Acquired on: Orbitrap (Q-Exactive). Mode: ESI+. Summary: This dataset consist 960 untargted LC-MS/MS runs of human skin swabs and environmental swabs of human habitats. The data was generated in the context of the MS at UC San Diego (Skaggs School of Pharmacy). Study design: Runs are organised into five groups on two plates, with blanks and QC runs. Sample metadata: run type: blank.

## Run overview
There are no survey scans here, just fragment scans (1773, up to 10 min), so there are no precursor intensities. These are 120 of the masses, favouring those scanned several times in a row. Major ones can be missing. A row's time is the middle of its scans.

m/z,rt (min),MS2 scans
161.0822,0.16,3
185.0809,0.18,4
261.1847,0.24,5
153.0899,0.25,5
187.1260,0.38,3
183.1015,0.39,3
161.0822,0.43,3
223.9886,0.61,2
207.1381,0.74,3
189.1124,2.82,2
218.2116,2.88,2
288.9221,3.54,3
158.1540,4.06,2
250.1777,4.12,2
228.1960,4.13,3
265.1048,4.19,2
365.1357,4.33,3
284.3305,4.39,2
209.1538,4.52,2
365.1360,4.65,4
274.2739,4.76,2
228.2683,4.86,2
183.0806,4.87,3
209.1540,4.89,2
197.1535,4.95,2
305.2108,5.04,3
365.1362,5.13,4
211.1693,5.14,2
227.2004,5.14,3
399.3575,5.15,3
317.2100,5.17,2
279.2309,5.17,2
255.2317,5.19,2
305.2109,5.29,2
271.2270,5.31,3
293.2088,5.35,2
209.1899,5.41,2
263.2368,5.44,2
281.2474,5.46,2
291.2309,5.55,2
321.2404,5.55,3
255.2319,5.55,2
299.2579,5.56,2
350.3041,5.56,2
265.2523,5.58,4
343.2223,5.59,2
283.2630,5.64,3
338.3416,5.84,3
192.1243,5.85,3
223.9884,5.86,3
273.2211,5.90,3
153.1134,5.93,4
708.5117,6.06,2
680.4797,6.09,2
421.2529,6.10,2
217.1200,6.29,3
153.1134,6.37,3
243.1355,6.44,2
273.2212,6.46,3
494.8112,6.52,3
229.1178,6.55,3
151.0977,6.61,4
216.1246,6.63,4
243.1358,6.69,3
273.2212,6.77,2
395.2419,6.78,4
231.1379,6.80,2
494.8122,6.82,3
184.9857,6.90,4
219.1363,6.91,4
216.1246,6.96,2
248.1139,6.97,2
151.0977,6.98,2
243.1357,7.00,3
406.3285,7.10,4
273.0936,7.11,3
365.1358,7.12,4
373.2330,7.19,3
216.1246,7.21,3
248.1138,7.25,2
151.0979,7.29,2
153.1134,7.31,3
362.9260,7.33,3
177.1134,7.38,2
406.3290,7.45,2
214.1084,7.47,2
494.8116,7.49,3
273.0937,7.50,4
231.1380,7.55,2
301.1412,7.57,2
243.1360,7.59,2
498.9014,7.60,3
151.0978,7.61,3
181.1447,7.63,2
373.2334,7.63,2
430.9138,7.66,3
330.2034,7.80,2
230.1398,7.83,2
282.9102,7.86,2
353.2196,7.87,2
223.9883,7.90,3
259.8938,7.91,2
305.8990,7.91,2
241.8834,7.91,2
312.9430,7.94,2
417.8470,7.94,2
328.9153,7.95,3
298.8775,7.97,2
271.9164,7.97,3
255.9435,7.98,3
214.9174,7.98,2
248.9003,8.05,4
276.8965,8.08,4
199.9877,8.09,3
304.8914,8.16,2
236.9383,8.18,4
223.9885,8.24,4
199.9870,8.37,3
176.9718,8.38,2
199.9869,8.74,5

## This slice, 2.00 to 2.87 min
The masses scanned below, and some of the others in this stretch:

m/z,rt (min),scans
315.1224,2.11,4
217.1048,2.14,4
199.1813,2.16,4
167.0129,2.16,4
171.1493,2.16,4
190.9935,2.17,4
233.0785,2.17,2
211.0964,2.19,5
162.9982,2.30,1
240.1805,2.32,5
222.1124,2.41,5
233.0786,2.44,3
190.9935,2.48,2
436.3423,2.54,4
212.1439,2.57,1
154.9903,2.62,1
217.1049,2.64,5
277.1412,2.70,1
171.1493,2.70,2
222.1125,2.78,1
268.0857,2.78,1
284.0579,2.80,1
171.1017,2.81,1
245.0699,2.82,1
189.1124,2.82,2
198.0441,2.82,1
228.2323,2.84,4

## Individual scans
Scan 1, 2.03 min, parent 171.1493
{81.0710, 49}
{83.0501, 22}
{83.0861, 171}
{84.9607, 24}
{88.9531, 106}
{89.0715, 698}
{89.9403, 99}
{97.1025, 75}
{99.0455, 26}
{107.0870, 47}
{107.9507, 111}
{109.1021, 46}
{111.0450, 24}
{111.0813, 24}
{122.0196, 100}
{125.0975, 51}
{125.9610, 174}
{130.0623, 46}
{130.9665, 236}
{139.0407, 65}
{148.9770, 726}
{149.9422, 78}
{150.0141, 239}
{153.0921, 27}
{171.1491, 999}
Best ion formula, uncertain: C9H19N2O+.

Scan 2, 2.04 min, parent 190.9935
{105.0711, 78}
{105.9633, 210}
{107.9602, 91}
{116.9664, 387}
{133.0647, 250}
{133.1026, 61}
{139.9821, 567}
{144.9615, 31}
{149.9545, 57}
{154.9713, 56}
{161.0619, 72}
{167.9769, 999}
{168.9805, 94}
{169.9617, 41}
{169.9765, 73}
Likely inorganic or metal-containing ion. (p = 0.80)

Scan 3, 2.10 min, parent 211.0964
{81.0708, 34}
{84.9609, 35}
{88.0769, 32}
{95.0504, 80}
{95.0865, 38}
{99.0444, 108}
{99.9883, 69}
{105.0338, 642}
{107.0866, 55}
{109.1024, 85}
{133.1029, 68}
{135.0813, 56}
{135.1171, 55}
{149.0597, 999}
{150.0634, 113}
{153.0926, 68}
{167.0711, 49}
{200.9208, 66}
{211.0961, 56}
[M+H]+ of C11H14O4; a weak lead is 2-(2-Hydroxyethoxy)ethyl benzoate, O=C(OCCOCCO)c1ccccc1 or something close to it. (p = 0.52). Likely class: Benzene and substituted derivatives.
Possible structures for C11H14O4 [M+H]+ (probability):
2-(2-Hydroxyethoxy)ethyl benzoate, O=C(OCCOCCO)c1ccccc1: 0.43
none of these: 0.57
Peaks:
211.0961 precursor
167.0711 C9H11O3+ loss of C2H4O
149.0597 C9H9O2+ loss of C2H6O2
135.0813 C9H11O+ loss of C2H4O3
109.1024 C8H13+
107.0866 C8H11+
105.0338 C7H5O+
99.0444 C5H7O2+
95.0504 C6H7O+

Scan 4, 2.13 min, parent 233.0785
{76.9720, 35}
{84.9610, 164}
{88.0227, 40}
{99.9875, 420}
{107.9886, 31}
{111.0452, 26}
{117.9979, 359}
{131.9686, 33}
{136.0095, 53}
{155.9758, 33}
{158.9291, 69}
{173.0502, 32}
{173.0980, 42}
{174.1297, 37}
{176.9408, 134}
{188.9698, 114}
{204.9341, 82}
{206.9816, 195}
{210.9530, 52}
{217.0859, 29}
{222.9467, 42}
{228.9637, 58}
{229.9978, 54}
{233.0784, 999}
Ion formula C11H14NaO4+; adduct and structure open. This ion alone may not settle the call. Much of the strong signal is not assigned to this ion.

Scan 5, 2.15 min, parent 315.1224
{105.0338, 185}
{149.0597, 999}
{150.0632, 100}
Likely Diethylene glycol dibenzoate, O=C(OCCOCCOC(=O)c1ccccc1)c1ccccc1 or a close isomer (C18H18O5, [M+H]+). (p = 0.89).
Possible structures for C18H18O5 [M+H]+ (probability):
Diethylene glycol dibenzoate, O=C(OCCOCCOC(=O)c1ccccc1)c1ccccc1: 0.42
none of these: 0.58
Peaks:
149.0597 C9H9O2+
105.0338 C7H5O+

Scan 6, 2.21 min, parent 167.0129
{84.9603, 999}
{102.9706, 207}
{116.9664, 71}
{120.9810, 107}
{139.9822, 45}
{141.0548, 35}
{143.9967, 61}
Likely inorganic or metal-containing ion. (p = 0.80)

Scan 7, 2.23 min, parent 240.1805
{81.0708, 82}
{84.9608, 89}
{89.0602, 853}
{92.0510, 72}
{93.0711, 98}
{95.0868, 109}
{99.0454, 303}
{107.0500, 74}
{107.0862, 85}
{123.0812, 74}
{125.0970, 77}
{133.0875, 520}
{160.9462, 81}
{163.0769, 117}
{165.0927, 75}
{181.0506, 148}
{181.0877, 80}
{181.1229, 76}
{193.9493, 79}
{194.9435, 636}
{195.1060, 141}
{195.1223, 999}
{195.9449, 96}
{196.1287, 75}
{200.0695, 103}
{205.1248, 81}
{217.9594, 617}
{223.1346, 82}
[M+NH4]+ of C10H22O5; a weak lead is 3,6,9,12-Tetraoxatetradecan-1-ol, CCOCCOCCOCCOCCO or something close to it. Much of the strong signal is not assigned to this ion.

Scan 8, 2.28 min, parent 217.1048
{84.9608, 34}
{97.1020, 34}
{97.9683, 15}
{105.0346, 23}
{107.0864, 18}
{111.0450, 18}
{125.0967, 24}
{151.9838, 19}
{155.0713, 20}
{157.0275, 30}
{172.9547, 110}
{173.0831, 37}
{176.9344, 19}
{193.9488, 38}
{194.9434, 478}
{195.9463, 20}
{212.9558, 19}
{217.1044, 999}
Likely inorganic or metal-containing ion. (p = 0.80)

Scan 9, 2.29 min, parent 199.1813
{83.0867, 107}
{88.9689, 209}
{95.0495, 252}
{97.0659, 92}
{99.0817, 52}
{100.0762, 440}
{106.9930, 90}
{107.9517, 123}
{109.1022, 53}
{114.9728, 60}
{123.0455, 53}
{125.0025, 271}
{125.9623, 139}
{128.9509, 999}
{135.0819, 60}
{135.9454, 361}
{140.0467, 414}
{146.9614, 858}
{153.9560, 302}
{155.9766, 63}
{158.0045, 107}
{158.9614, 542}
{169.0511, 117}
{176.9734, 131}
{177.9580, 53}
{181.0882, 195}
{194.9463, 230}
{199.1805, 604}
Best ion formula, uncertain: C11H23N2O+. This spectrum alone may not be enough to confirm it. Much of the strong signal is not assigned to this ion.

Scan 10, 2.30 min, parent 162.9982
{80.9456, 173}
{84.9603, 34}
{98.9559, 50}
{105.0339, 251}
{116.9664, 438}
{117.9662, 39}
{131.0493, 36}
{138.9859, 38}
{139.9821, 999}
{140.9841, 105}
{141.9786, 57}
Likely inorganic or metal-containing ion. (p = 0.80)

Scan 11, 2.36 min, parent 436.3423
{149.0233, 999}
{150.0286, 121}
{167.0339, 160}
Ion C26H46NO4+, likely [M+NH4]+ of C26H42O4; structure open. (p = 0.84). Likely class: Benzene and substituted derivatives.
Possible structures for C26H42O4 [M+NH4]+ (probability):
Dinonyl phthalate, CCCCCCCCCOC(=O)c1ccccc1C(=O)OCCCCCCCCC: 0.10
dinonan-2-yl benzene-1,3-dicarboxylate, CCCCCCCC(C)OC(=O)c1cccc(C(=O)OC(C)CCCCCCC)c1: 0.03
Di(2,6-dimethyl-4-heptyl) phthalate, CC(C)CC(CC(C)C)OC(=O)c1ccccc1C(=O)OC(CC(C)C)CC(C)C: 0.03
none of these: 0.84
Peaks:
167.0339 C8H7O4+
149.0233 C8H5O3+

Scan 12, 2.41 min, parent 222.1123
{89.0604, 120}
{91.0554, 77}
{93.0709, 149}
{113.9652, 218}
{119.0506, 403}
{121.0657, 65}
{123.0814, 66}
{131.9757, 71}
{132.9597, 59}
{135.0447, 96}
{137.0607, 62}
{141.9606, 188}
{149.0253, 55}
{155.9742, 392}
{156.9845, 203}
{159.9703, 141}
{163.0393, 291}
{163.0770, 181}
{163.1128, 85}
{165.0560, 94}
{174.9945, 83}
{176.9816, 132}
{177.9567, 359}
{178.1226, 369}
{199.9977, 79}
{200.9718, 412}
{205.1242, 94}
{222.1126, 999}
Ion formula C12H16NO3+; adduct and structure open.

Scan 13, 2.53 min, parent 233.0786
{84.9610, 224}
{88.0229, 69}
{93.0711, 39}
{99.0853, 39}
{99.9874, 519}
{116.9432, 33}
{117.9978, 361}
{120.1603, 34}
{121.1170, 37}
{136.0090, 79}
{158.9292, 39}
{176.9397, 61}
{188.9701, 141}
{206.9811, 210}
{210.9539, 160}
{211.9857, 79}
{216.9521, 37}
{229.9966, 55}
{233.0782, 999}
Ion formula C11H14NaO4+; adduct and structure open. This ion alone may not settle the call. Much of the strong signal is not assigned to this ion.

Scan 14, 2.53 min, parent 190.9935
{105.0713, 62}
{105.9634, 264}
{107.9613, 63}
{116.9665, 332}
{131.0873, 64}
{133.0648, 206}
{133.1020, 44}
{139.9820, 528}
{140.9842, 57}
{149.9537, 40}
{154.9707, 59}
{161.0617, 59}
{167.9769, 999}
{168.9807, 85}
Likely inorganic or metal-containing ion. (p = 0.80)

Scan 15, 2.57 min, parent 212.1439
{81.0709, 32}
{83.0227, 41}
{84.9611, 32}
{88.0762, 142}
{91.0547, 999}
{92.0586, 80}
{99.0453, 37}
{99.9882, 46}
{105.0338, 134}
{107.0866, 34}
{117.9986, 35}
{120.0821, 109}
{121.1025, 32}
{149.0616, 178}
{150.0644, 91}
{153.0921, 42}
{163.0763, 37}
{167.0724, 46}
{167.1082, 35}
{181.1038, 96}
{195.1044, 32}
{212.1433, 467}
[M+H]+ of C15H17N, probably dibemethine, CN(Cc1ccccc1)Cc1ccccc1. (p = 0.73). Likely class: Benzene and substituted derivatives.
Possible structures for C15H17N [M+H]+ (probability):
dibemethine, CN(Cc1ccccc1)Cc1ccccc1: 0.73
none of these: 0.27
Peaks:
212.1433 precursor
120.0821 C8H10N+ loss of C7H8
91.0547 C7H7+ benzyl/tropylium

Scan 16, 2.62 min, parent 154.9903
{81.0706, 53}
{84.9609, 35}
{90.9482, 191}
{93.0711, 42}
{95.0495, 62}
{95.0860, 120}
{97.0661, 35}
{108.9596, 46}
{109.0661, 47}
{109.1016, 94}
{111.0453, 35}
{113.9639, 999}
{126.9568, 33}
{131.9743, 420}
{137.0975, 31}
Reads as iron adduct ion (FeC4H7N2O+). (p = 0.92)

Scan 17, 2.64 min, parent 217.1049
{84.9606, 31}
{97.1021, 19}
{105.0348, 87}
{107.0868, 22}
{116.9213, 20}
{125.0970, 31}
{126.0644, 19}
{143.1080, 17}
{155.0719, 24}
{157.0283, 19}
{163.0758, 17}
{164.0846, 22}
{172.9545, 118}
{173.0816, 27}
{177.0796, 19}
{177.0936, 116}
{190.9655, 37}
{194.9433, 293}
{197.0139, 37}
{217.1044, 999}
Likely inorganic or metal-containing ion. A better scan would help confirm this. (p = 0.78)

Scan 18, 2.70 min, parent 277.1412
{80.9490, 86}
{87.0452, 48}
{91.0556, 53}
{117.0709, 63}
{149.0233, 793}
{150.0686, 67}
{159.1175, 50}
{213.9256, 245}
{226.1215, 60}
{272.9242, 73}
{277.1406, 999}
Best ion formula, uncertain: C14H22NaO4+. This ion alone may not settle the call.

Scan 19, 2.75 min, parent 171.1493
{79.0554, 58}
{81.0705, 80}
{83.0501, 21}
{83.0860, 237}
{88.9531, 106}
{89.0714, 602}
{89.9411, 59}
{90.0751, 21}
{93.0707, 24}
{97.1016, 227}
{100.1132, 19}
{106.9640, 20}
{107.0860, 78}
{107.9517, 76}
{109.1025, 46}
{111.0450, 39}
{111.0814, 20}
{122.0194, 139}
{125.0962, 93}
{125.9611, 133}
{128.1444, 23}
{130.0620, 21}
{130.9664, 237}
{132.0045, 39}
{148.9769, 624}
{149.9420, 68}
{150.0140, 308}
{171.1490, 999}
Best ion formula, uncertain: C9H19N2O+.

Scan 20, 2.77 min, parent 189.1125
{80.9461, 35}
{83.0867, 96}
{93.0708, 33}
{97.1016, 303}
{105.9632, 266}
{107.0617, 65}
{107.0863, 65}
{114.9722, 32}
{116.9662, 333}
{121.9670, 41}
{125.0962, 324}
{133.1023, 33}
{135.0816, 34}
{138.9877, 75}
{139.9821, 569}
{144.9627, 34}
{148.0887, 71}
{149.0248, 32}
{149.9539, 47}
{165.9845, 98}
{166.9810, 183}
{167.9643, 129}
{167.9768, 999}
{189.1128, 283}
Best ion formula, uncertain: C9H17O4+. Much of the strong signal is not assigned to this ion.

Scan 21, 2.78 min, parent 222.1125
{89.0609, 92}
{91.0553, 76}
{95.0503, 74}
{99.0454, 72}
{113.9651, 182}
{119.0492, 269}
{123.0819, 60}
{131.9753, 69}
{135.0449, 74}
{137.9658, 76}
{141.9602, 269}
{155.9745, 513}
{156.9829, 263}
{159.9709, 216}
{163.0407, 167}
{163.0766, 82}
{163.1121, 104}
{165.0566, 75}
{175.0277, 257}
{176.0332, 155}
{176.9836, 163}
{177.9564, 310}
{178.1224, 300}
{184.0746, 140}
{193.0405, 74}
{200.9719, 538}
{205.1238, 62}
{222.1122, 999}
Ion formula C12H16NO3+; adduct and structure open. A better scan would help confirm this. Much of the strong signal is not assigned to this ion.

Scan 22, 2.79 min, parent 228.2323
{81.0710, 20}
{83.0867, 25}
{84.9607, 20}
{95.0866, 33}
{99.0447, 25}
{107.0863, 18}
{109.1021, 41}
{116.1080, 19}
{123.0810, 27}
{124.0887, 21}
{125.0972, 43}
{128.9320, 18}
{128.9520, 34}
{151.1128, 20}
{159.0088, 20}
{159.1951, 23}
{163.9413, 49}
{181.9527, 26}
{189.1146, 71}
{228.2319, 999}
Best ion formula, uncertain: C14H30NO+. A better scan would help confirm this.

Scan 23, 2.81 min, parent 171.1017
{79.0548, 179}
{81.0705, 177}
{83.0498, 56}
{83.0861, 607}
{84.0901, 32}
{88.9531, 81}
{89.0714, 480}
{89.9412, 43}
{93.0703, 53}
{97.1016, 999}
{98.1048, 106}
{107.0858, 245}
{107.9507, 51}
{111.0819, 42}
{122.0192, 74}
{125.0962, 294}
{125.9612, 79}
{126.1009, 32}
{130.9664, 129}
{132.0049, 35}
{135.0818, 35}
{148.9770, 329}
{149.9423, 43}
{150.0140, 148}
Ion C9H15O3+, likely [M+H]+ of C9H14O3; structure open. (p = 0.76).
Peaks:
125.0962 C8H13O+ loss of CH2O2
107.0858 C8H11+ loss of CH2O2 + H2O
97.1016 C7H13+ loss of C2H2O3
93.0703 C7H9+ loss of C2H6O3
83.0861 C6H11+ loss of C3H4O3
83.0498 C5H7O+ loss of C4H8O2
81.0705 C6H9+ loss of C3H6O3
79.0548 C6H7+ loss of C3H8O3

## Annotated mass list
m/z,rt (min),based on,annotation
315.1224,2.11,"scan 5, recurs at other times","likely Diethylene glycol dibenzoate or an isomer, C18H18O5 [M+H]+, usually a lab contaminant (perhaps background, or a peak's tail)"
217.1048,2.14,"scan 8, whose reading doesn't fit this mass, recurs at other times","unlabelled (perhaps background, or a peak's tail)"
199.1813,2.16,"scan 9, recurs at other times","tentatively C11H23N2O+ (the spectrum may be mixed) (perhaps background, or a peak's tail)"
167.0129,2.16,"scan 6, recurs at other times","probably an inorganic or metal-containing ion (perhaps background, or a peak's tail)"
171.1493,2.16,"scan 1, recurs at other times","tentatively C9H19N2O+ (perhaps background, or a peak's tail)"
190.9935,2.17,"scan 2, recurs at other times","probably an inorganic or metal-containing ion (perhaps background, or a peak's tail)"
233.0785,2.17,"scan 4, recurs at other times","probably C11H14NaO4+ (the spectrum may be mixed) (perhaps background, or a peak's tail)"
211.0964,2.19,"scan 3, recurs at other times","tentatively 2-(2-Hydroxyethoxy)ethyl benzoate or an isomer, C11H14O4 [M+H]+, usually a lab contaminant (perhaps background, or a peak's tail)"
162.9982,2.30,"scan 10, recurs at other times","probably an inorganic or metal-containing ion (perhaps background, or a peak's tail)"
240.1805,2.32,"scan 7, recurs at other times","tentatively 3,6,9,12-Tetraoxatetradecan-1-ol or an isomer, C10H22O5 [M+NH4]+ (the spectrum may be mixed), usually a lab contaminant (perhaps background, or a peak's tail)"
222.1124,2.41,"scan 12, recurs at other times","probably C12H16NO3+ (perhaps background, or a peak's tail)"
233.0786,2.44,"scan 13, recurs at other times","probably C11H14NaO4+ (the spectrum may be mixed) (perhaps background, or a peak's tail)"
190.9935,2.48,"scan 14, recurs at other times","probably an inorganic or metal-containing ion (perhaps background, or a peak's tail)"
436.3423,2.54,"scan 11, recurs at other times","probably C26H42O4 [M+NH4]+ (perhaps background, or a peak's tail)"
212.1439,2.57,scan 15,"likely dibemethine, C15H17N [M+H]+"
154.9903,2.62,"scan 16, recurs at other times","probably an iron adduct ion (perhaps background, or a peak's tail)"
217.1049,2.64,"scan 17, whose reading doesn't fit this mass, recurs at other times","unlabelled (perhaps background, or a peak's tail)"
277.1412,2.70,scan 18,tentatively C14H22NaO4+
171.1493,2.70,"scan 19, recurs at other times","tentatively C9H19N2O+ (perhaps background, or a peak's tail)"
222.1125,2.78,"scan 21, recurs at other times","probably C12H16NO3+ (the spectrum may be mixed) (perhaps background, or a peak's tail)"
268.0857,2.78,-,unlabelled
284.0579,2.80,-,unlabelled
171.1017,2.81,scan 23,probably C9H14O3 [M+H]+
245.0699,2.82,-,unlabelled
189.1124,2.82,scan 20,tentatively C9H17O4+ (the spectrum may be mixed)
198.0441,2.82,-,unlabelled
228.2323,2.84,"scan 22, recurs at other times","tentatively C14H30NO+ (perhaps background, or a peak's tail)"